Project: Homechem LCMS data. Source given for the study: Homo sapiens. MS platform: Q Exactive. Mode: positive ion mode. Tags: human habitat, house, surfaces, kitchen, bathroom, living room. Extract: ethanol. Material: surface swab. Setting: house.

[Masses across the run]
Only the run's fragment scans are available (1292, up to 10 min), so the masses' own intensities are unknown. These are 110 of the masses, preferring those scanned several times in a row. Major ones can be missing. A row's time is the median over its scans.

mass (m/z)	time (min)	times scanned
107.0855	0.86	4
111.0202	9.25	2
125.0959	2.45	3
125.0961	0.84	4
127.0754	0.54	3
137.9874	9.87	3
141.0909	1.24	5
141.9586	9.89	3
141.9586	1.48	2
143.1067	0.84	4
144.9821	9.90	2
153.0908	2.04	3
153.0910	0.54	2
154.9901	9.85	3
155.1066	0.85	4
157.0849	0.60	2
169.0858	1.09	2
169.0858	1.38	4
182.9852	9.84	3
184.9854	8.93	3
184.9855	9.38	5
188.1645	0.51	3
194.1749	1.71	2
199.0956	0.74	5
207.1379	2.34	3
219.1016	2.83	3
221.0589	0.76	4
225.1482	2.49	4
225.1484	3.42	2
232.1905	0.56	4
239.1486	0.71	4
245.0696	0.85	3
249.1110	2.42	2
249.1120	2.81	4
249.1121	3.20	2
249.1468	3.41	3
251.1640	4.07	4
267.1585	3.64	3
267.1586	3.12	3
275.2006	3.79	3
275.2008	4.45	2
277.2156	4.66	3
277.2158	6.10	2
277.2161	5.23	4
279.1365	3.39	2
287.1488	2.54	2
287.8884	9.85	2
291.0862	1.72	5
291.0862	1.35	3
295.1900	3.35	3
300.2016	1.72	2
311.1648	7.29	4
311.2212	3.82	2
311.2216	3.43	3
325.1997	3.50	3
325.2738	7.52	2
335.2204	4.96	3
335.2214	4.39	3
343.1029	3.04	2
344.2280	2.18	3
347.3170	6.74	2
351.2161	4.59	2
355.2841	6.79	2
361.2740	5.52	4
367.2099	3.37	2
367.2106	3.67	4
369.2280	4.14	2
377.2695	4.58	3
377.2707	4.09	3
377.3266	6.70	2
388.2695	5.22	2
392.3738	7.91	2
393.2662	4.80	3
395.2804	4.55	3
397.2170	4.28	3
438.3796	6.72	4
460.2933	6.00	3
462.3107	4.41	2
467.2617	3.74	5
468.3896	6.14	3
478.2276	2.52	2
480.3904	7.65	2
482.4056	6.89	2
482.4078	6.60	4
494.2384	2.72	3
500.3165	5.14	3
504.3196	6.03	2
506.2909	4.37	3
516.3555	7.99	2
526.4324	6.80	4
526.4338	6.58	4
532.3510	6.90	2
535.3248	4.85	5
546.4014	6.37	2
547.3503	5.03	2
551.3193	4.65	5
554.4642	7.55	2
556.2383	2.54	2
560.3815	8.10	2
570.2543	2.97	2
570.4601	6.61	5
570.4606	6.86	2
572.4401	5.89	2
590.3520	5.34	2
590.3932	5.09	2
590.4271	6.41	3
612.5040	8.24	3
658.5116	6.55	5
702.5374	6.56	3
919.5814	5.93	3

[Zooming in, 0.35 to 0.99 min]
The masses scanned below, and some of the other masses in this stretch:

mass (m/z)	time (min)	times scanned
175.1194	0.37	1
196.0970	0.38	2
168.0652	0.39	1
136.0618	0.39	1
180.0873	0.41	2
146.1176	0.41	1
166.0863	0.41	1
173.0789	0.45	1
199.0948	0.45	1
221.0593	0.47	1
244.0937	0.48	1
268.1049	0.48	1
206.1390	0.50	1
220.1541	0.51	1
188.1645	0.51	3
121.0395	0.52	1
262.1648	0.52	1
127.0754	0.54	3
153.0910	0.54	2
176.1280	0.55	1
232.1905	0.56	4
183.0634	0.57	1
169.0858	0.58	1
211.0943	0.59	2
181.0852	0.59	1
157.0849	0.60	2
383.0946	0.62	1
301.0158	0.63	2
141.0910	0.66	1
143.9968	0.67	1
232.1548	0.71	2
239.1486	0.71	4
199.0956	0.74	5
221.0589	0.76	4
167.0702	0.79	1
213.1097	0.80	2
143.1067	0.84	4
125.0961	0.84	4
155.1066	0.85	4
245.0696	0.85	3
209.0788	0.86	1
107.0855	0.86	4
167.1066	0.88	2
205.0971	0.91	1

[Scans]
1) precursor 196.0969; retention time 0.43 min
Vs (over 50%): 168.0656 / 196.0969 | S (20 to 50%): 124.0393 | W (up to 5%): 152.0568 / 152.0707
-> Likely formula C10H14NO3 ([M]+, ion C10H14NO3+).
Structure candidates for C10H14NO3 [M]+, most likely first: CCOC(=O)c1ccc[n+](CCO)c1 (in silico) 17%; CCOC(=O)c1cc[n+](CCO)cc1 (in silico) 4%; something else 79%
Assigned peaks: m/z 196.0969 C10H14NO3+ precursor; m/z 168.0656 C8H10NO3+ (C2H4 lost); m/z 124.0393 C6H6NO2+ (C4H8O lost)

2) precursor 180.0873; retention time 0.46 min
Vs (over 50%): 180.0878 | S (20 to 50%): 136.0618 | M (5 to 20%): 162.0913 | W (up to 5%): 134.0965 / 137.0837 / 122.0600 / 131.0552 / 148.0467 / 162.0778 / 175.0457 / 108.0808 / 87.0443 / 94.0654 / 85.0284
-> Ion formula probably C7H10N5O+.
Structure candidates for C7H9N5O [M+H]+, most likely first: 2-(6-aminopurin-9-yl)ethanol, Nc1ncnc2c1ncn2CCO 29%; 2-(6-imino-7H-purin-1-yl)ethanol, N=c1c2[nH]cnc2ncn1CCO 11%; something else 60%
Assigned peaks: m/z 180.0878 C7H10N5O+ precursor; m/z 136.0618 C5H6N5+ (C2H4O lost)

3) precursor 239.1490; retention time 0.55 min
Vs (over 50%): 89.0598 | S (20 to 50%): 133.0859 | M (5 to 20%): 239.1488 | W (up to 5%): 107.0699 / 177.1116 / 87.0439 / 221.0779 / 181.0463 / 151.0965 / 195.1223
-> Likely pentaethylene glycol, OCCOCCOCCOCCOCCO (C10H22O6, [M+H]+). Class: Organooxygen compounds.
Structure candidates for C10H22O6 [M+H]+, most likely first: pentaethylene glycol, OCCOCCOCCOCCOCCO 90%; something else 10%
Assigned peaks: m/z 239.1488 C10H23O6+ precursor; m/z 133.0859 C6H13O3+ from *CCOCCOCCO; m/z 89.0598 C4H9O2+ from *CCOCCO

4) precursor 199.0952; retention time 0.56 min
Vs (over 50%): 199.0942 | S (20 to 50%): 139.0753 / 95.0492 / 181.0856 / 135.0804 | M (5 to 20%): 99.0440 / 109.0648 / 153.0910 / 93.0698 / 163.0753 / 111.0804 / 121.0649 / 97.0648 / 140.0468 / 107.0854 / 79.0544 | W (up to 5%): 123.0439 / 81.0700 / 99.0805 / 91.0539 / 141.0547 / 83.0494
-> Losses from the precursor: H2O to 181.0856, 2 H2O to 163.0753, C2H4O2 to 139.0753. Small ions: 153.0910 C9H13O2+, 141.0547 C7H9O3+, 139.0753 C8H11O2+, 135.0804 C9H11O+, 123.0439 C7H7O2+, 121.0649 C8H9O+, 111.0804 C7H11O+, 109.0648 C7H9O+, 107.0854 C8H11+, 99.0805 C6H11O+, 99.0440 C5H7O2+, 97.0648 C6H9O+, 95.0492 C6H7O+, 93.0698 C7H9+, 91.0539 C7H7+, 83.0494 C5H7O+, 81.0700 C6H9+, 79.0544 C6H7+. No confident formula. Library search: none.

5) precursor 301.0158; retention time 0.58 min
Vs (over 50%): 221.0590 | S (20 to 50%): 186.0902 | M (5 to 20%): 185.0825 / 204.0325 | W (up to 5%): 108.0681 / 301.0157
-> Losses from the precursor: SO3 to 221.0590. Ranked ion formulas (unconfirmed): C10H10ClN4O3S+ 0.17. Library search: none.

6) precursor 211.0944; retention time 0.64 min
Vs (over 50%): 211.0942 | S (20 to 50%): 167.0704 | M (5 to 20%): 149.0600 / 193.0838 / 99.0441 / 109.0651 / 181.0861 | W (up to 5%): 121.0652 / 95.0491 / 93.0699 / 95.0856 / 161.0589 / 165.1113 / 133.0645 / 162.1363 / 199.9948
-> Ion formula probably C9H16NaO4+. This scan alone may not settle the call.

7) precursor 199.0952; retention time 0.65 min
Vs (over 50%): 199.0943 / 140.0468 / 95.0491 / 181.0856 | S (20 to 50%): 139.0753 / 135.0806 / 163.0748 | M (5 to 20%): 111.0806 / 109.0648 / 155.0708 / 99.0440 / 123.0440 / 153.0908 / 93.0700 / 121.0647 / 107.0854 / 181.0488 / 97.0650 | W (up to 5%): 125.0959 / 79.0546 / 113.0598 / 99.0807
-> Losses from the precursor: H2O to 181.0856, 2 H2O to 163.0748, CH2O2 to 153.0908, C2H4O2 to 139.0753. Small ions: 155.0708 C8H11O3+, 139.0753 C8H11O2+, 135.0806 C9H11O+, 125.0959 C8H13O+, 123.0440 C7H7O2+, 121.0647 C8H9O+, 111.0806 C7H11O+, 109.0648 C7H9O+, 107.0854 C8H11+, 99.0440 C5H7O2+, 97.0650 C6H9O+, 95.0491 C6H7O+, 93.0700 C7H9+, 79.0546 C6H7+. No confident formula. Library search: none.

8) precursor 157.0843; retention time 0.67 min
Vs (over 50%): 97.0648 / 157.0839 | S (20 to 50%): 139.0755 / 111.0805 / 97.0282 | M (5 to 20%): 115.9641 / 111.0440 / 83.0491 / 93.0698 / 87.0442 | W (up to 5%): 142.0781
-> Small ions: 139.0755 C8H11O2+, 111.0805 C7H11O+, 111.0440 C6H7O2+, 97.0648 C6H9O+, 97.0282 C5H5O2+, 93.0698 C7H9+, 87.0442 C4H7O2+, 83.0491 C5H7O+. No confident formula. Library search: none.

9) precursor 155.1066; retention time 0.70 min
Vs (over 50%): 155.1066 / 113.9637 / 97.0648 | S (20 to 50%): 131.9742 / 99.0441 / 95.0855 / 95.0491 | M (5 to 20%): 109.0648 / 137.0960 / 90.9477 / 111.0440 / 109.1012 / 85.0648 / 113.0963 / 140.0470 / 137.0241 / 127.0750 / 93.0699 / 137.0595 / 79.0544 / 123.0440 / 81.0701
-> Likely formula C9H14O2 ([M+H]+, ion C9H15O2+).
Assigned peaks: m/z 155.1066 C9H15O2+ precursor; m/z 137.0960 C9H13O+ (H2O lost); m/z 127.0750 C7H11O2+ (C2H4 lost); m/z 113.0963 C7H13O+ (C2H2O lost); m/z 111.0440 C6H7O2+ (C3H8 lost); m/z 109.1012 C8H13+ (CH2O2 lost); m/z 109.0648 C7H9O+ (C2H6O lost); m/z 99.0441 C5H7O2+ (C4H8 lost); m/z 97.0648 C6H9O+ (C3H6O lost); m/z 95.0855 C7H11+ (C2H4O2 lost); m/z 95.0491 C6H7O+ (C3H8O lost); m/z 93.0699 C7H9+ (C2H6O2 lost); m/z 85.0648 C5H9O+ (C4H6O lost); m/z 81.0701 C6H9+ (C3H6O2 lost); m/z 79.0544 C6H7+ (C3H8O2 lost)

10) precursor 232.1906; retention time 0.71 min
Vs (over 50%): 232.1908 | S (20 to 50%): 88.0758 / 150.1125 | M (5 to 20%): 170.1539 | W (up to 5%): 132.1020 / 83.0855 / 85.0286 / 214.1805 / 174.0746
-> Tentatively 2-[cyclohexyl-[2-(2-hydroxyethoxy)ethyl]amino]ethanol, OCCOCCN(CCO)C1CCCCC1 (C12H25NO3, [M+H]+).
Structure candidates for C12H25NO3 [M+H]+, most likely first: 2-[cyclohexyl-[2-(2-hydroxyethoxy)ethyl]amino]ethanol, OCCOCCN(CCO)C1CCCCC1 52%; something else 48%
Assigned peaks: m/z 232.1908 C12H26NO3+ precursor; m/z 170.1539 C10H20NO+ (C2H6O2 lost); m/z 150.1125 C6H16NO3+ (C6H10 lost); m/z 132.1020 C6H14NO2+ (C6H12O lost); m/z 88.0758 C4H10NO+ (C8H16O2 lost); m/z 85.0286 C4H5O2+; m/z 83.0855 C6H11+ (C6H15NO3 lost)

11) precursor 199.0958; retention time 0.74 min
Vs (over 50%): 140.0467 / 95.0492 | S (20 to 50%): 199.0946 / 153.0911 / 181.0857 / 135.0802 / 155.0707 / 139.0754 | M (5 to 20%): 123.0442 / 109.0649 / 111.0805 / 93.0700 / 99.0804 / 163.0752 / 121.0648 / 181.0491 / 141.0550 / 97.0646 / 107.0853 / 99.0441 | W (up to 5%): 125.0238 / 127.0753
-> Ion formula probably C10H15O4+. This scan alone may not settle the call.
Assigned peaks: m/z 199.0946 C10H15O4+ precursor; m/z 181.0857 C10H13O3+ (H2O lost); m/z 163.0752 C10H11O2+ (2 H2O lost); m/z 155.0707 C8H11O3+ (C2H4O lost); m/z 153.0911 C9H13O2+ (CH2O2 lost); m/z 141.0550 C7H9O3+ (C3H6O lost); m/z 140.0467 C7H8O3+•; m/z 139.0754 C8H11O2+ (C2H4O2 lost); m/z 135.0802 C9H11O+ (CH2O2 + H2O lost); m/z 127.0753 C7H11O2+ (C3H4O2 lost); m/z 125.0238 C6H5O3+ (C4H10O lost); m/z 123.0442 C7H7O2+ (C3H8O2 lost); m/z 121.0648 C8H9O+ (C2H6O3 lost); m/z 111.0805 C7H11O+ (C3H4O3 lost); m/z 109.0649 C7H9O+ (C3H6O3 lost); m/z 107.0853 C8H11+ (C2H4O4 lost); m/z 99.0804 C6H11O+ (C4H4O3 lost); m/z 99.0441 C5H7O2+ (C5H8O2 lost); m/z 97.0646 C6H9O+ (C4H6O3 lost); m/z 95.0492 C6H7O+ (C4H8O3 lost); m/z 93.0700 C7H9+ (C3H6O4 lost)

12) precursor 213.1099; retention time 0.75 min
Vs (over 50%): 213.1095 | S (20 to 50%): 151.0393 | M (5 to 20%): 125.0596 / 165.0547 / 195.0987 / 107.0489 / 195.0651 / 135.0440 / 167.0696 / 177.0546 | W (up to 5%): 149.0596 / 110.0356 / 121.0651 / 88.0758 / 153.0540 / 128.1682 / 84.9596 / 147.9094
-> Ion formula probably C9H18NaO4+. The call may need more than this one scan.

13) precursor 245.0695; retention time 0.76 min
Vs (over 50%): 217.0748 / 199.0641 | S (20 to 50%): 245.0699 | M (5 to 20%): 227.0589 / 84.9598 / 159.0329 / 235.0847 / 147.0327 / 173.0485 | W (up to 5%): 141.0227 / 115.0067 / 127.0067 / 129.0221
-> Reads as metal adduct ion.

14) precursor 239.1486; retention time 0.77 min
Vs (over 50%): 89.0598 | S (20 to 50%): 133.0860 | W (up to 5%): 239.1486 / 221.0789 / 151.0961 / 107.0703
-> Likely pentaethylene glycol, OCCOCCOCCOCCOCCO (C10H22O6, [M+H]+). Class: Organooxygen compounds.
Structure candidates for C10H22O6 [M+H]+, most likely first: pentaethylene glycol, OCCOCCOCCOCCOCCO 89%; something else 11%
Assigned peaks: m/z 239.1486 C10H23O6+ precursor; m/z 133.0860 C6H13O3+ from *CCOCCOCCO; m/z 89.0598 C4H9O2+ from *CCOCCO

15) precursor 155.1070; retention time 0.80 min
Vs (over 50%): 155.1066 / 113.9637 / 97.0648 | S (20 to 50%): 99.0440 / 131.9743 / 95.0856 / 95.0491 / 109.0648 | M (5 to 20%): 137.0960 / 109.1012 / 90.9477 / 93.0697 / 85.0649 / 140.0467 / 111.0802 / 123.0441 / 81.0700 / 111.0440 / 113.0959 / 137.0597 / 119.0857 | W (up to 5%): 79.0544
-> Likely formula C9H14O2 ([M+H]+, ion C9H15O2+).
Assigned peaks: m/z 155.1066 C9H15O2+ precursor; m/z 137.0960 C9H13O+ (H2O lost); m/z 119.0857 C9H11+ (2 H2O lost); m/z 113.0959 C7H13O+ (C2H2O lost); m/z 111.0802 C7H11O+ (C2H4O lost); m/z 111.0440 C6H7O2+ (C3H8 lost); m/z 109.1012 C8H13+ (CH2O2 lost); m/z 109.0648 C7H9O+ (C2H6O lost); m/z 99.0440 C5H7O2+ (C4H8 lost); m/z 97.0648 C6H9O+ (C3H6O lost); m/z 95.0856 C7H11+ (C2H4O2 lost); m/z 95.0491 C6H7O+ (C3H8O lost); m/z 93.0697 C7H9+ (C2H6O2 lost); m/z 85.0649 C5H9O+ (C4H6O lost); m/z 81.0700 C6H9+ (C3H6O2 lost); m/z 79.0544 C6H7+ (C3H8O2 lost)

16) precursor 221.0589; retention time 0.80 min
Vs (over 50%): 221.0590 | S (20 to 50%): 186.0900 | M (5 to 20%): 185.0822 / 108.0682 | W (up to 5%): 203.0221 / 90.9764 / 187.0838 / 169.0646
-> Likely formula C10H9ClN4 ([M+H]+, ion C10H10ClN4+).
Structure candidates for C10H9ClN4 [M+H]+, most likely first: 4-N-(6-chloropyridazin-3-yl)benzene-1,4-diamine, Nc1ccc(Nc2ccc(Cl)nn2)cc1 22%; Nc1ccc(Nc2nccc(Cl)n2)cc1 (in silico) 3%; something else 75%
Assigned peaks: m/z 221.0590 C10H10ClN4+ precursor; m/z 186.0900 C10H10N4+•; m/z 185.0822 C10H9N4+ (HCl lost); m/z 108.0682 C6H8N2+•

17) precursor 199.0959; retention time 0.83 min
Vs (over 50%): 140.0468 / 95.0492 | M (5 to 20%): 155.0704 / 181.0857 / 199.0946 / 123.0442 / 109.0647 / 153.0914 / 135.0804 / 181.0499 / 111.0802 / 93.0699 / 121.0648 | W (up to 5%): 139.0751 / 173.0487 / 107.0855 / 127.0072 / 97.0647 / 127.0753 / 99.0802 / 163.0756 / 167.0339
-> Ion formula probably C10H15O4+. This scan alone may not settle the call.
Assigned peaks: m/z 199.0946 C10H15O4+ precursor; m/z 181.0857 C10H13O3+ (H2O lost); m/z 155.0704 C8H11O3+ (C2H4O lost); m/z 153.0914 C9H13O2+ (CH2O2 lost); m/z 140.0468 C7H8O3+•; m/z 139.0751 C8H11O2+ (C2H4O2 lost); m/z 135.0804 C9H11O+ (CH2O2 + H2O lost); m/z 123.0442 C7H7O2+ (C3H8O2 lost); m/z 121.0648 C8H9O+ (C2H6O3 lost); m/z 111.0802 C7H11O+ (C3H4O3 lost); m/z 109.0647 C7H9O+ (C3H6O3 lost); m/z 107.0855 C8H11+ (C2H4O4 lost); m/z 97.0647 C6H9O+ (C4H6O3 lost); m/z 95.0492 C6H7O+ (C4H8O3 lost); m/z 93.0699 C7H9+ (C3H6O4 lost)

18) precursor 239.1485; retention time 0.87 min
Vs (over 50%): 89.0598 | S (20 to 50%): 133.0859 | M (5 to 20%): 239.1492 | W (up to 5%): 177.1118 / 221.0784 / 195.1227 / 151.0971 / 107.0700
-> Likely pentaethylene glycol, OCCOCCOCCOCCOCCO (C10H22O6, [M+H]+). Class: Organooxygen compounds.
Structure candidates for C10H22O6 [M+H]+, most likely first: pentaethylene glycol, OCCOCCOCCOCCOCCO 90%; something else 10%
Assigned peaks: m/z 239.1492 C10H23O6+ precursor; m/z 177.1118 C8H17O4+ from *CCOCCOCCOCCO; m/z 133.0859 C6H13O3+ from *CCOCCOCCO; m/z 89.0598 C4H9O2+ from *CCOCCO

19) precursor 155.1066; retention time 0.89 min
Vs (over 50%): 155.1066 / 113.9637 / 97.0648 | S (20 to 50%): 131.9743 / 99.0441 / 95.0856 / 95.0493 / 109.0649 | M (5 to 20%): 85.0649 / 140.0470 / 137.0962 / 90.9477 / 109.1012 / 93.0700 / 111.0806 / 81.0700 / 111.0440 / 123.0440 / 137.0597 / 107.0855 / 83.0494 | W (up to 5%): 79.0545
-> Likely formula C9H14O2 ([M+H]+, ion C9H15O2+).
Assigned peaks: m/z 155.1066 C9H15O2+ precursor; m/z 137.0962 C9H13O+ (H2O lost); m/z 111.0806 C7H11O+ (C2H4O lost); m/z 111.0440 C6H7O2+ (C3H8 lost); m/z 109.1012 C8H13+ (CH2O2 lost); m/z 109.0649 C7H9O+ (C2H6O lost); m/z 107.0855 C8H11+ (CH4O2 lost); m/z 99.0441 C5H7O2+ (C4H8 lost); m/z 97.0648 C6H9O+ (C3H6O lost); m/z 95.0856 C7H11+ (C2H4O2 lost); m/z 95.0493 C6H7O+ (C3H8O lost); m/z 93.0700 C7H9+ (C2H6O2 lost); m/z 85.0649 C5H9O+ (C4H6O lost); m/z 83.0494 C5H7O+ (C4H8O lost); m/z 81.0700 C6H9+ (C3H6O2 lost); m/z 79.0545 C6H7+ (C3H8O2 lost)

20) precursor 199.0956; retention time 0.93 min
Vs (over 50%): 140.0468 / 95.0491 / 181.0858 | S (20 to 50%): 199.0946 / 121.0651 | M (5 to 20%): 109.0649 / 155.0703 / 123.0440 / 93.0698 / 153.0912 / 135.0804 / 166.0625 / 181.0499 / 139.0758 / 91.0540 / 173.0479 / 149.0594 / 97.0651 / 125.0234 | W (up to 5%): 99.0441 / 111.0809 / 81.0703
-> Losses from the precursor: H2O to 181.0858, CH2O2 to 153.0912, CH2O2 + H2O to 135.0804. Small ions: 155.0703 C8H11O3+, 153.0912 C9H13O2+, 139.0758 C8H11O2+, 135.0804 C9H11O+, 125.0234 C6H5O3+, 123.0440 C7H7O2+, 121.0651 C8H9O+, 109.0649 C7H9O+, 97.0651 C6H9O+, 95.0491 C6H7O+, 93.0698 C7H9+, 91.0540 C7H7+. No confident formula. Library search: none. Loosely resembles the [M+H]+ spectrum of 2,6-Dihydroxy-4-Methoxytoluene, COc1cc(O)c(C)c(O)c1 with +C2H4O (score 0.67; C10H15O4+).

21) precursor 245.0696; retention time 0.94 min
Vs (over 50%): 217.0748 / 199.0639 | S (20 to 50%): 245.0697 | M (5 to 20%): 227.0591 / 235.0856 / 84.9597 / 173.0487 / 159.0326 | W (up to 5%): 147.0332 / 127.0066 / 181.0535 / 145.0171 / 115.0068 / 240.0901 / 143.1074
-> Reads as metal adduct ion.

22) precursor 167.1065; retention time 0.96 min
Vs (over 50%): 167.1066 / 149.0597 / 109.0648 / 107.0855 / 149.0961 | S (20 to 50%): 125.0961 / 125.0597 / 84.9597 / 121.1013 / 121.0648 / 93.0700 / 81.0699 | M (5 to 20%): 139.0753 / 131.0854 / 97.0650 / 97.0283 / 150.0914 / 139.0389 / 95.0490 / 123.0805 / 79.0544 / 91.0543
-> Composition C10H15O2+; not identified further.
Assigned peaks: m/z 167.1066 C10H15O2+ precursor; m/z 149.0961 C10H13O+ (H2O lost); m/z 139.0753 C8H11O2+ (C2H4 lost); m/z 131.0854 C10H11+ (2 H2O lost); m/z 125.0961 C8H13O+ (C2H2O lost); m/z 125.0597 C7H9O2+ (C3H6 lost); m/z 123.0805 C8H11O+ (C2H4O lost); m/z 121.1013 C9H13+ (CH2O2 lost); m/z 121.0648 C8H9O+ (C2H6O lost); m/z 109.0648 C7H9O+ (C3H6O lost); m/z 107.0855 C8H11+ (C2H4O2 lost); m/z 97.0650 C6H9O+ (C4H6O lost); m/z 97.0283 C5H5O2+ (C5H10 lost); m/z 95.0490 C6H7O+ (C4H8O lost); m/z 93.0700 C7H9+ (C3H6O2 lost); m/z 91.0543 C7H7+ (C3H8O2 lost); m/z 81.0699 C6H9+ (C4H6O2 lost); m/z 79.0544 C6H7+ (C4H8O2 lost)

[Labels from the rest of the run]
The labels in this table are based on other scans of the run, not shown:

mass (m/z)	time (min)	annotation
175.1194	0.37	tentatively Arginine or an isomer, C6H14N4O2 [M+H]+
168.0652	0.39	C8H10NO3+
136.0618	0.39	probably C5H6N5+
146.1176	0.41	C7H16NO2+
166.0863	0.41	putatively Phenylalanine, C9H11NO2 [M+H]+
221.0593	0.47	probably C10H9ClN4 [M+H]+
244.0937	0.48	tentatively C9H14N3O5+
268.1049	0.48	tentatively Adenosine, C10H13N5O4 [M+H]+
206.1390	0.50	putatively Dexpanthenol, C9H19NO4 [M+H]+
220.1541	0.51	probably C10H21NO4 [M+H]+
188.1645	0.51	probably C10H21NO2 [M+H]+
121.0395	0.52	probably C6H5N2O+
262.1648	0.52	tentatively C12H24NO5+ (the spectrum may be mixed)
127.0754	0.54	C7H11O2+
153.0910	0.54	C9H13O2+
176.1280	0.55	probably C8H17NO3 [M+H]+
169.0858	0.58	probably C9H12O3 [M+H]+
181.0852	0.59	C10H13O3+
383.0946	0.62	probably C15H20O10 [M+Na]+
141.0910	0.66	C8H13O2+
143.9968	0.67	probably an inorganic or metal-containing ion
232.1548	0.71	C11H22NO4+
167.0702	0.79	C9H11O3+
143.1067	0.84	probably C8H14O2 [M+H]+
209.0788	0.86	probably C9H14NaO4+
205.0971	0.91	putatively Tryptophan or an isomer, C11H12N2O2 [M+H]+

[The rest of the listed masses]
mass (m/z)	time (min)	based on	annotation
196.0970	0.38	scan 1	probably C10H14NO3 [M]+
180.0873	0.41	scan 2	tentatively C7H10N5O+
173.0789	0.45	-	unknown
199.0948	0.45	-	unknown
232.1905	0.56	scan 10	tentatively 2-[cyclohexyl-[2-(2-hydroxyethoxy)ethyl]amino]ethanol, C12H25NO3 [M+H]+
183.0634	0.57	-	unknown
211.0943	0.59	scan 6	tentatively C9H16NaO4+
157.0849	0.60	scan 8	unknown
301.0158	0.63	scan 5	unknown
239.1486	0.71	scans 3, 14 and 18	likely pentaethylene glycol, C10H22O6 [M+H]+, usually a lab contaminant
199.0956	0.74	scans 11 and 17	tentatively C10H15O4+
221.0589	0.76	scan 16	probably C10H9ClN4 [M+H]+
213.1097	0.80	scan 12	tentatively C9H18NaO4+
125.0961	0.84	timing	probably [M+H-H2O]+ of the molecule that gives 143.1067 (C8H14O2)
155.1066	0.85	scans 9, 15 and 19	probably C9H14O2 [M+H]+
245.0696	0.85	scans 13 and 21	probably a metal adduct ion
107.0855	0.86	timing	probably [M+H-2H2O]+ of the molecule that gives 143.1067 (C8H14O2)
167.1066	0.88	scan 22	C10H15O2+

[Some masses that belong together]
- At 0.84 min, 3 masses probably come from one molecule, C8H14O2: 143.1067 [M+H]+, 125.0961 [M+H-H2O]+ and 107.0855 [M+H-2H2O]+.